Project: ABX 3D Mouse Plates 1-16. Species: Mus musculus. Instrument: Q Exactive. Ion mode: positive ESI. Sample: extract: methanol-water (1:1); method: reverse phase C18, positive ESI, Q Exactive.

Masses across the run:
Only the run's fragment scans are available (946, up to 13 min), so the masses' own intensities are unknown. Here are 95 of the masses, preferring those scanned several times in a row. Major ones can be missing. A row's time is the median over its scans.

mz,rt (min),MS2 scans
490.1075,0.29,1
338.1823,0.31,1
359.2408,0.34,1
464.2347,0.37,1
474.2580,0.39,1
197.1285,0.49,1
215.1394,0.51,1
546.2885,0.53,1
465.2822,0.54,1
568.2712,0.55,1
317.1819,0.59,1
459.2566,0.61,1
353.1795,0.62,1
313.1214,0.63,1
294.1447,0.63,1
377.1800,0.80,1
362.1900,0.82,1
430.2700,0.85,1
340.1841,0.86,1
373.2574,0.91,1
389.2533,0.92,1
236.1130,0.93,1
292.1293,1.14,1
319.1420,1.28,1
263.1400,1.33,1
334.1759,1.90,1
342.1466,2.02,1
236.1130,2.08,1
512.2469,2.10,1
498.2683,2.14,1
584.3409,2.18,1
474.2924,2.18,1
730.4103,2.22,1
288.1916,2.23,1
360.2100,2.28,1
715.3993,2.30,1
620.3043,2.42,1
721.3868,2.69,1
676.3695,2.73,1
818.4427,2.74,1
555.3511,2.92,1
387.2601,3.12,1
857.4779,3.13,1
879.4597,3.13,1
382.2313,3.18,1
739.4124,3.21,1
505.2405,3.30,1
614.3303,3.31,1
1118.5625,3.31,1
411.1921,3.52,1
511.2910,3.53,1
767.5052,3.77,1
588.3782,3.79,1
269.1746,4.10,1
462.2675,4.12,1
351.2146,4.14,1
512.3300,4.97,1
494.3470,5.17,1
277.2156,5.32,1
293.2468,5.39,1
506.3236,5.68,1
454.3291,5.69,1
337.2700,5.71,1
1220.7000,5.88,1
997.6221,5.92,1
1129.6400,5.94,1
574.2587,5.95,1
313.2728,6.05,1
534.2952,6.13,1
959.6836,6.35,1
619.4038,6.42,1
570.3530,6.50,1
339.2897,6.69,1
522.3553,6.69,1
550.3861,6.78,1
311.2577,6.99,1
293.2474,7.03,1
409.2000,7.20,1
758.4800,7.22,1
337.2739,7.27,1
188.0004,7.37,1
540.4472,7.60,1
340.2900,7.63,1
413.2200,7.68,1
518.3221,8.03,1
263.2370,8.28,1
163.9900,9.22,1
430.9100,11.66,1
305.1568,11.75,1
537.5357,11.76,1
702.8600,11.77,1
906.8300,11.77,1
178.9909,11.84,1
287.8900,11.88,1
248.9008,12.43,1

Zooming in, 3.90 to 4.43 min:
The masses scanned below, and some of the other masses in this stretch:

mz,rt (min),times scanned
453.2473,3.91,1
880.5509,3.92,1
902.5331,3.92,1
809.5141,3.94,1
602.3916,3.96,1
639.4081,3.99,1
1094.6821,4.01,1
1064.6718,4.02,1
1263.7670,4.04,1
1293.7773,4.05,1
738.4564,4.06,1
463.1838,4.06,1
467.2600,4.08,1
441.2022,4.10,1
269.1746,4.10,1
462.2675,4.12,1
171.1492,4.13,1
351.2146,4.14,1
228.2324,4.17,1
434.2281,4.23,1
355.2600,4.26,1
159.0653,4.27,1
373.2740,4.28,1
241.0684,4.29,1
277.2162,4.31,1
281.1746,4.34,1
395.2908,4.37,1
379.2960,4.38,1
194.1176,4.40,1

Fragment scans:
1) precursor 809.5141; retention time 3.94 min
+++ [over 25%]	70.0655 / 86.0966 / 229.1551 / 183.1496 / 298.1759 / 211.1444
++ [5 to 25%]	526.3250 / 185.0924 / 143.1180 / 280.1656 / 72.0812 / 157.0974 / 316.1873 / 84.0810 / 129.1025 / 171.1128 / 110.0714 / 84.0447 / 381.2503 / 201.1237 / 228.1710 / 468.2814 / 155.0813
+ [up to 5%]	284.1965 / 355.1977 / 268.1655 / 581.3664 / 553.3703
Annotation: Tentatively CCC(C)C(NC(=O)C(N)CO)C(=O)NC(C(=O)N1CCCC1C(=O)NCC(=O)NC(CC(C)C)C(=O)N1CCCC1C(=O)NC(CC(C)C)C(=O)O)C(C)CC or a related isomer (C39H68N8O10, [M+H]+). (p = 0.51).
Annotated peaks: 70.0655 C4H8N+; 72.0812 C4H10N+; 84.0447 C4H6NO+; 84.0810 C5H10N+; 86.0966 C5H12N+; 110.0714 C5H8N3+; 129.1025 C6H13N2O+; 143.1180 C7H15N2O+; 155.0813 C7H11N2O2+; 157.0974 C7H13N2O2+; 171.1128 C8H15N2O2+; 183.1496 C10H19N2O+; 185.0924 C8H13N2O3+; 201.1237 C9H17N2O3+; 211.1444 C11H19N2O2+; 228.1710 C11H22N3O2+; 229.1551 C11H21N2O3+; 268.1655 C13H22N3O3+; 280.1656 C14H22N3O3+; 284.1965 C14H26N3O3+; 298.1759 C14H24N3O4+; 526.3250 C25H44N5O7+; 581.3664 C28H49N6O7+

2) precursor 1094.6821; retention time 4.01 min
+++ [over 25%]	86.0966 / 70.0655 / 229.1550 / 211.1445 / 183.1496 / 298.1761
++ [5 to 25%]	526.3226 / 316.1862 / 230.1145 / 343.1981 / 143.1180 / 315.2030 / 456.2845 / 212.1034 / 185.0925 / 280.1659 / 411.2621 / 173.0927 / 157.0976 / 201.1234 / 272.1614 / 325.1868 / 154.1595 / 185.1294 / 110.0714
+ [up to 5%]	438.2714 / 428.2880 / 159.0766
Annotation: Low-mass fragments fit 173.0927 C7H13N2O3+, 157.0976 C7H13N2O2+, 154.1595 C10H20N+, 143.1180 C7H15N2O+, 110.0714 C5H8N3+, 86.0966 C5H12N+, 70.0655 C4H8N+.

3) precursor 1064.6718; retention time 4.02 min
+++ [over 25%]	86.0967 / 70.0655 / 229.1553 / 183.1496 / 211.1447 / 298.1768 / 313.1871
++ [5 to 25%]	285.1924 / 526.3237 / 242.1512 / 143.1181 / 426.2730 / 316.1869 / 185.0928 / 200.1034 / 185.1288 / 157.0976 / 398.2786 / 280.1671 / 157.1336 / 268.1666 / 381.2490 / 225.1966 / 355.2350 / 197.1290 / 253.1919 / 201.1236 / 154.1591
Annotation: Low-mass fragments fit 157.1336 C8H17N2O+, 157.0976 C7H13N2O2+, 154.1591 C10H20N+, 143.1181 C7H15N2O+, 86.0967 C5H12N+, 70.0655 C4H8N+.

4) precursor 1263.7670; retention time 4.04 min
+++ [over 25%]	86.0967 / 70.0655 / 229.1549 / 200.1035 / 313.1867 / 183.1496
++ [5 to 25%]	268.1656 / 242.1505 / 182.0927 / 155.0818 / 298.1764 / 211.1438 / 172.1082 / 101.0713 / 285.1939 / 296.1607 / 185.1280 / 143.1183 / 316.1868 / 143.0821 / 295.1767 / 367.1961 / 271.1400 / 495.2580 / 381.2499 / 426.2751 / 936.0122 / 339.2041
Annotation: Low-mass fragments fit 172.1082 C7H14N3O2+, 155.0818 C7H11N2O2+, 143.1183 C7H15N2O+, 143.0821 C6H11N2O2+, 101.0713 C4H9N2O+, 86.0967 C5H12N+, 70.0655 C4H8N+.

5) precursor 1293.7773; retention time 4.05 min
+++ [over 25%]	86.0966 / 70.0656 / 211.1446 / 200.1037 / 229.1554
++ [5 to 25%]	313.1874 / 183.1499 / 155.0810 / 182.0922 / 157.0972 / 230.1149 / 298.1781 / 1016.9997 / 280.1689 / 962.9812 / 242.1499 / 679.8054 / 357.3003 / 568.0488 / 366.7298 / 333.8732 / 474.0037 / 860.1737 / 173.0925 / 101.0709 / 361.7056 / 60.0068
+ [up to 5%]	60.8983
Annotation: Low-mass fragments fit 173.0925 C7H13N2O3+, 157.0972 C7H13N2O2+, 101.0709 C4H9N2O+, 86.0966 C5H12N+, 70.0656 C4H8N+.

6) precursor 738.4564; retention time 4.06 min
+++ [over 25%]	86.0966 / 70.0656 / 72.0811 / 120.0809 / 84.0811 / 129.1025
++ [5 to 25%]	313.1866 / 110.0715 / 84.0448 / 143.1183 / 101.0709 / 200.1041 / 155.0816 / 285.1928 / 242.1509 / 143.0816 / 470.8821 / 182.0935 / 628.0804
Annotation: Low-mass fragments fit 155.0816 C7H11N2O2+, 143.1183 C7H15N2O+, 143.0816 C6H11N2O2+, 129.1025 C6H13N2O+, 120.0809 C8H10N+, 110.0715 C5H8N3+, 101.0709 C4H9N2O+, 86.0966 C5H12N+, 84.0811 C5H10N+, 84.0448 C4H6NO+, 72.0811 C4H10N+, 70.0656 C4H8N+.

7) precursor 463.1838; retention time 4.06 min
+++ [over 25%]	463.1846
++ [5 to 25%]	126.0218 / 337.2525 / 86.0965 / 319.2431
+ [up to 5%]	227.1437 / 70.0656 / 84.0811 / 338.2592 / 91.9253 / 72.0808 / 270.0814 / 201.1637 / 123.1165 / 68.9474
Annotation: Tentatively Diferuloyl putrescine, COc1cc(C=CC(=O)NCCCCNC(=O)C=Cc2ccc(O)c(OC)c2)ccc1O (C24H28N2O6, [M+Na]+). This scan alone may not settle the call. (p = 0.61).
Chance of each structure for C24H28N2O6 [M+Na]+: Diferuloyl putrescine, COc1cc(C=CC(=O)NCCCCNC(=O)C=Cc2ccc(O)c(OC)c2)ccc1O 0.61; COc1ccc(C=CC(=O)NCCCCNC(=O)C=Cc2ccc(OC)c(O)c2)cc1O 0.04; other 0.35
Annotated peaks: 70.0656 C4H8N+; 72.0808 C4H10N+; 84.0811 C5H10N+; 86.0965 C5H12N+; 123.1165 C9H15+; 201.1637 C15H21+; 227.1437 C16H19O+; 463.1846 C24H28N2NaO6+ (precursor)

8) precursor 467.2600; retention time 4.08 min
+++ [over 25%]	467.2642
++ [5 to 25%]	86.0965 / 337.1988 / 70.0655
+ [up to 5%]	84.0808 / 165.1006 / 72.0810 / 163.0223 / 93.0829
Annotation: Low-mass fragments fit 86.0965 C5H12N+, 84.0808 C5H10N+, 72.0810 C4H10N+, 70.0655 C4H8N+.

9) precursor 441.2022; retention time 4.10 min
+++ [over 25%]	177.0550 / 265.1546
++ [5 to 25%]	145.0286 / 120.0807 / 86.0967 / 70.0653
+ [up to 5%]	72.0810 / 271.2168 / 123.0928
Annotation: Appears at about the same time as scan 7, and together they fit one molecule, C24H28N2O6, as [M+Na]+ there and [M+H]+ here. C24H28N2O6, seen as [M+H]+; assigned to Diferuloyl putrescine, COc1cc(C=CC(=O)NCCCCNC(=O)C=Cc2ccc(O)c(OC)c2)ccc1O. (p = 0.94). Class: Cinnamic acids and derivatives.
Chance of each structure for C24H28N2O6 [M+H]+: Diferuloyl putrescine, COc1cc(C=CC(=O)NCCCCNC(=O)C=Cc2ccc(O)c(OC)c2)ccc1O 0.94; other 0.06
Annotated peaks: 70.0653 C4H8N+; 86.0967 C5H12N+; 120.0807 C8H10N+; 145.0286 C9H5O2+; 177.0550 C10H9O3+ feruloyl acylium; 265.1546 C14H21N2O3+ (*NCCCCNC(=O)C=Cc1ccc(O)c(OC)c1)

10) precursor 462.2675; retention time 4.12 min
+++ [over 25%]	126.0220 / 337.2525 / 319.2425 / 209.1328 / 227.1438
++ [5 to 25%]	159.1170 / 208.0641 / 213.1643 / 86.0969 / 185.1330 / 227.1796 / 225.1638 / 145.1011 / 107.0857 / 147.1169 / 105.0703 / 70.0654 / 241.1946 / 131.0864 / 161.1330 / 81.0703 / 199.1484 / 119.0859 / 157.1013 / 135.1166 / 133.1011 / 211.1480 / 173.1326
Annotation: Ion formula probably C26H40NO4S+. (p = 0.64).
Annotated peaks: 70.0654 C4H8N+; 81.0703 C6H9+; 86.0969 C5H12N+; 105.0703 C8H9+; 107.0857 C8H11+; 119.0859 C9H11+; 126.0220 C2H8NO3S+; 131.0864 C10H11+; 133.1011 C10H13+; 135.1166 C10H15+; 145.1011 C11H13+; 147.1169 C11H15+; 157.1013 C12H13+; 159.1170 C12H15+; 161.1330 C12H17+; 173.1326 C13H17+; 185.1330 C14H17+; 199.1484 C15H19+; 208.0641 C7H14NO4S+; 209.1328 C16H17+; 211.1480 C16H19+; 213.1643 C16H21+; 225.1638 C17H21+; 227.1438 C16H19O+; 227.1796 C17H23+; 241.1946 C18H25+; 319.2425 C24H31+; 337.2525 C24H33O+ loss of C2H7NO3S

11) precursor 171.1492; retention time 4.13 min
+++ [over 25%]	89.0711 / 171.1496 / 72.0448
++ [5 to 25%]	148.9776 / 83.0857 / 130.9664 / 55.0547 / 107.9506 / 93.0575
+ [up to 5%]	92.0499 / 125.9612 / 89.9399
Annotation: Tentatively 3-Cyclohexyl-1,1-dimethylurea, CN(C)C(=O)NC1CCCCC1 (C9H18N2O, [M+H]+). (p = 0.58).
Chance of each structure for C9H18N2O [M+H]+: 3-Cyclohexyl-1,1-dimethylurea, CN(C)C(=O)NC1CCCCC1 0.58; other 0.42
Annotated peaks: 55.0547 C4H7+ loss of C5H12N2O; 72.0448 C3H6NO+ loss of C6H13N; 83.0857 C6H11+ loss of C3H8N2O; 89.0711 C3H9N2O+ loss of C6H10; 171.1496 C9H19N2O+ (precursor)

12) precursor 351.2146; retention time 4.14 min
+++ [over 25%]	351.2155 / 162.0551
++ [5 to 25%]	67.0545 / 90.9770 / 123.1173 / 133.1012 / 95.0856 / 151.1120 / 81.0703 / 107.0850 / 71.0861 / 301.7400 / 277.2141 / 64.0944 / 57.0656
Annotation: Ion formula probably C18H32NaO5+. The call may need more than this one scan. (p = 0.52).
Annotated peaks: 67.0545 C5H7+; 71.0861 C5H11+; 81.0703 C6H9+; 95.0856 C7H11+; 107.0850 C8H11+; 123.1173 C9H15+; 133.1012 C10H13+; 151.1120 C10H15O+; 277.2141 C16H30NaO2+ loss of C2H2O3; 351.2155 C18H32NaO5+ (precursor)

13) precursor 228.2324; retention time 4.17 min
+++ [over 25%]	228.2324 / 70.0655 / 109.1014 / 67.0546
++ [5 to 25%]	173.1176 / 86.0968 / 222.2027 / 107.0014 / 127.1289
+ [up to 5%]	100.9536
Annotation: Likely formula C14H29NO ([M+H]+, ion C14H30NO+). (p = 0.77).
Annotated peaks: 67.0546 C5H7+; 70.0655 C4H8N+ loss of C10H22O; 86.0968 C5H12N+ loss of C9H18O; 109.1014 C8H13+; 228.2324 C14H30NO+ (precursor)

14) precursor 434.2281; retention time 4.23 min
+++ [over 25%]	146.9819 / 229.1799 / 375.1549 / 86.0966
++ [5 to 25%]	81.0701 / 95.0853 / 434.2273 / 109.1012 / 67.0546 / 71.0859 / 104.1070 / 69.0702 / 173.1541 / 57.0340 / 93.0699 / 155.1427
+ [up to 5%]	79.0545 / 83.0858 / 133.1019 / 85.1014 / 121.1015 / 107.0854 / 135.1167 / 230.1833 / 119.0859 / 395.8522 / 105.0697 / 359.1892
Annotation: Probably LPC 10:0, C18H38NO7P, as [M+Na]+. (p = 0.80).
Annotated peaks: 57.0340 C3H5O+; 67.0546 C5H7+; 69.0702 C5H9+; 71.0859 C5H11+; 79.0545 C6H7+; 81.0701 C6H9+; 83.0858 C6H11+; 86.0966 C5H12N+; 93.0699 C7H9+; 95.0853 C7H11+; 104.1070 C5H14NO+; 109.1012 C8H13+; 146.9819 C2H5NaO4P+; 155.1427 C10H19O+; 173.1541 C10H21O2+; 229.1799 C13H25O3+; 375.1549 C15H29NaO7P+ loss of C3H9N; 434.2273 C18H38NNaO7P+ (precursor)

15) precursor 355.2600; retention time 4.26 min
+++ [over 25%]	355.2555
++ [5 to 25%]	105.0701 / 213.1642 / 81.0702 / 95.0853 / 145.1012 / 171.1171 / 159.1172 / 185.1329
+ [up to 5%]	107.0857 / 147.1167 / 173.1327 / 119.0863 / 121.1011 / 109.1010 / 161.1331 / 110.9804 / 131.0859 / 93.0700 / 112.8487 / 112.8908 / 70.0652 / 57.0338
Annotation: Low-mass fragments fit 173.1327 C13H17+, 161.1331 C12H17+, 159.1172 C12H15+, 147.1167 C11H15+, 145.1012 C11H13+, 131.0859 C10H11+, 121.1011 C9H13+, 119.0863 C9H11+, 109.1010 C8H13+, 107.0857 C8H11+, 105.0701 C8H9+, 95.0853 C7H11+, 93.0700 C7H9+, 81.0702 C6H9+, 70.0652 C4H8N+, 57.0338 C3H5O+. Tentative formulas, best first: C19H35N2O4+ 0.30.

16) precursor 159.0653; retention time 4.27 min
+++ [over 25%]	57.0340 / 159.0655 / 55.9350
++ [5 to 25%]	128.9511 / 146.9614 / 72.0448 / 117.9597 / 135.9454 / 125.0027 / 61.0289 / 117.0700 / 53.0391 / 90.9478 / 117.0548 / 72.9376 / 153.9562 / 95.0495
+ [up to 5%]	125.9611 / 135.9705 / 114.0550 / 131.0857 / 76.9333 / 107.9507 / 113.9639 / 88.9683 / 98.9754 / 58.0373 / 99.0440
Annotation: Ion formula probably C7H11O4+. May be an in-source fragment.

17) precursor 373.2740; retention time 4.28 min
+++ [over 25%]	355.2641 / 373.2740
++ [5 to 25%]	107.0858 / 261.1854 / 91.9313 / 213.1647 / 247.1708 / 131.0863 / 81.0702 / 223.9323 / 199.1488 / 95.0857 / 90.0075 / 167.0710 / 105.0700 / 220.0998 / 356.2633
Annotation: Ion formula C24H37O3+; adduct and structure open. (p = 1.00). Class: Steroids and steroid derivatives.
Annotated peaks: 81.0702 C6H9+; 95.0857 C7H11+; 105.0700 C8H9+; 107.0858 C8H11+; 131.0863 C10H11+; 167.0710 C9H11O3+; 199.1488 C15H19+ loss of C9H18O3; 213.1647 C16H21+ loss of C8H16O3; 261.1854 C17H25O2+ loss of C7H12O; 355.2641 C24H35O2+ loss of H2O; 373.2740 C24H37O3+ (precursor)

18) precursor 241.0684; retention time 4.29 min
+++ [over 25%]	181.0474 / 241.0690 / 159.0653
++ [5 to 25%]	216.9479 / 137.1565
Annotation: [M+Na]+ of C9H14O6; probably triacetin, CC(=O)OCC(COC(C)=O)OC(C)=O or a near isomer. (p = 0.81).
Chance of each structure for C9H14O6 [M+Na]+: triacetin, CC(=O)OCC(COC(C)=O)OC(C)=O 0.44; dimethyl 3-acetyloxypentanedioate, COC(=O)CC(CC(=O)OC)OC(C)=O 0.04; other 0.52
Annotated peaks: 159.0653 C7H11O4+ loss of C2H3NaO2; 181.0474 C7H10NaO4+ loss of C2H4O2; 241.0690 C9H14NaO6+ (precursor)

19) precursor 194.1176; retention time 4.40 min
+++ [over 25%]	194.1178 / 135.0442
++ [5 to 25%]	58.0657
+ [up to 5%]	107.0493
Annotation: Tentatively (4-carboxyphenyl)methyl-trimethylazanium, C[N+](C)(C)Cc1ccc(C(=O)O)cc1 (C11H16NO2, [M]+). (p = 0.58).
Chance of each structure for C11H16NO2 [M]+: (4-carboxyphenyl)methyl-trimethylazanium, C[N+](C)(C)Cc1ccc(C(=O)O)cc1 0.58; (3-carboxyphenyl)methyl-trimethylazanium, C[N+](C)(C)Cc1cccc(C(=O)O)c1 0.06; other 0.36
Annotated peaks: 58.0657 C3H8N+ loss of C8H8O2; 107.0493 C7H7O+ loss of C4H9NO; 135.0442 C8H7O2+ loss of C3H9N; 194.1178 C11H16NO2+ (precursor)

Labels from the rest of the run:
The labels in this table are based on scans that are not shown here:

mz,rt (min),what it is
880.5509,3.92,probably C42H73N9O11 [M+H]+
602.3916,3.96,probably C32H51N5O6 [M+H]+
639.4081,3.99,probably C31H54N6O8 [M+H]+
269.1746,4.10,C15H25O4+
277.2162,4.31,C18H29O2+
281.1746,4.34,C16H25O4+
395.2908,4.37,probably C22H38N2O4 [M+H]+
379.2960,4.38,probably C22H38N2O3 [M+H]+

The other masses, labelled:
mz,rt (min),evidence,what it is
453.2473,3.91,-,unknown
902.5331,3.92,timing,probably [M+Na]+ of the molecule that gives 880.5509 (C42H73N9O11)
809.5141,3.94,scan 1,"tentatively CCC(C)C(NC(=O)C(N)CO)C(=O)NC(C(=O)N1CCCC1C(=O)NCC(=O)NC(CC(C)C)C(=O)N1CCCC1C(=O)NC(CC(C)C)C(=O)O)C(C)CC or an isomer, C39H68N8O10 [M+H]+"
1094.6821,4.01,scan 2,unknown
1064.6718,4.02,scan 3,unknown
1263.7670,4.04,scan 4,unknown
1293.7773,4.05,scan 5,unknown
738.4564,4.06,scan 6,unknown
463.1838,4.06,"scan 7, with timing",probably [M+Na]+ of the molecule that gives 441.2022 (Diferuloyl putrescine)
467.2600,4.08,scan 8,unknown
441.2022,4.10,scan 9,"Diferuloyl putrescine, C24H28N2O6 [M+H]+"
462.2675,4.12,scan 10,tentatively C26H40NO4S+
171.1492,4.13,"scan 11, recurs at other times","tentatively 3-Cyclohexyl-1,1-dimethylurea, C9H18N2O [M+H]+ (perhaps background, or a peak's tail)"
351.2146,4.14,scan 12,tentatively C18H32NaO5+
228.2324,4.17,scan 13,probably C14H29NO [M+H]+
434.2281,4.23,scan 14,"likely LPC 10:0, C18H38NO7P [M+Na]+"
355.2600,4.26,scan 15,unknown
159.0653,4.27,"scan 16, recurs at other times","tentatively C7H11O4+ (perhaps background, or a peak's tail)"
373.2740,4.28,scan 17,C24H37O3+
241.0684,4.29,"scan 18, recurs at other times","likely triacetin or an isomer, C9H14O6 [M+Na]+ (perhaps background, or a peak's tail)"
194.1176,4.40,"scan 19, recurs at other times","tentatively (4-carboxyphenyl)methyl-trimethylazanium, C11H16NO2 [M]+, usually a lab contaminant (perhaps background, or a peak's tail)"

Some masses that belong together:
- At 3.92 min, 2 masses probably come from one molecule, C42H73N9O11: 880.5509 [M+H]+ and 902.5331 [M+Na]+.
- At 4.10 min, 2 masses probably come from one molecule, Diferuloyl putrescine (C24H28N2O6): 441.2022 [M+H]+ and 463.1838 [M+Na]+.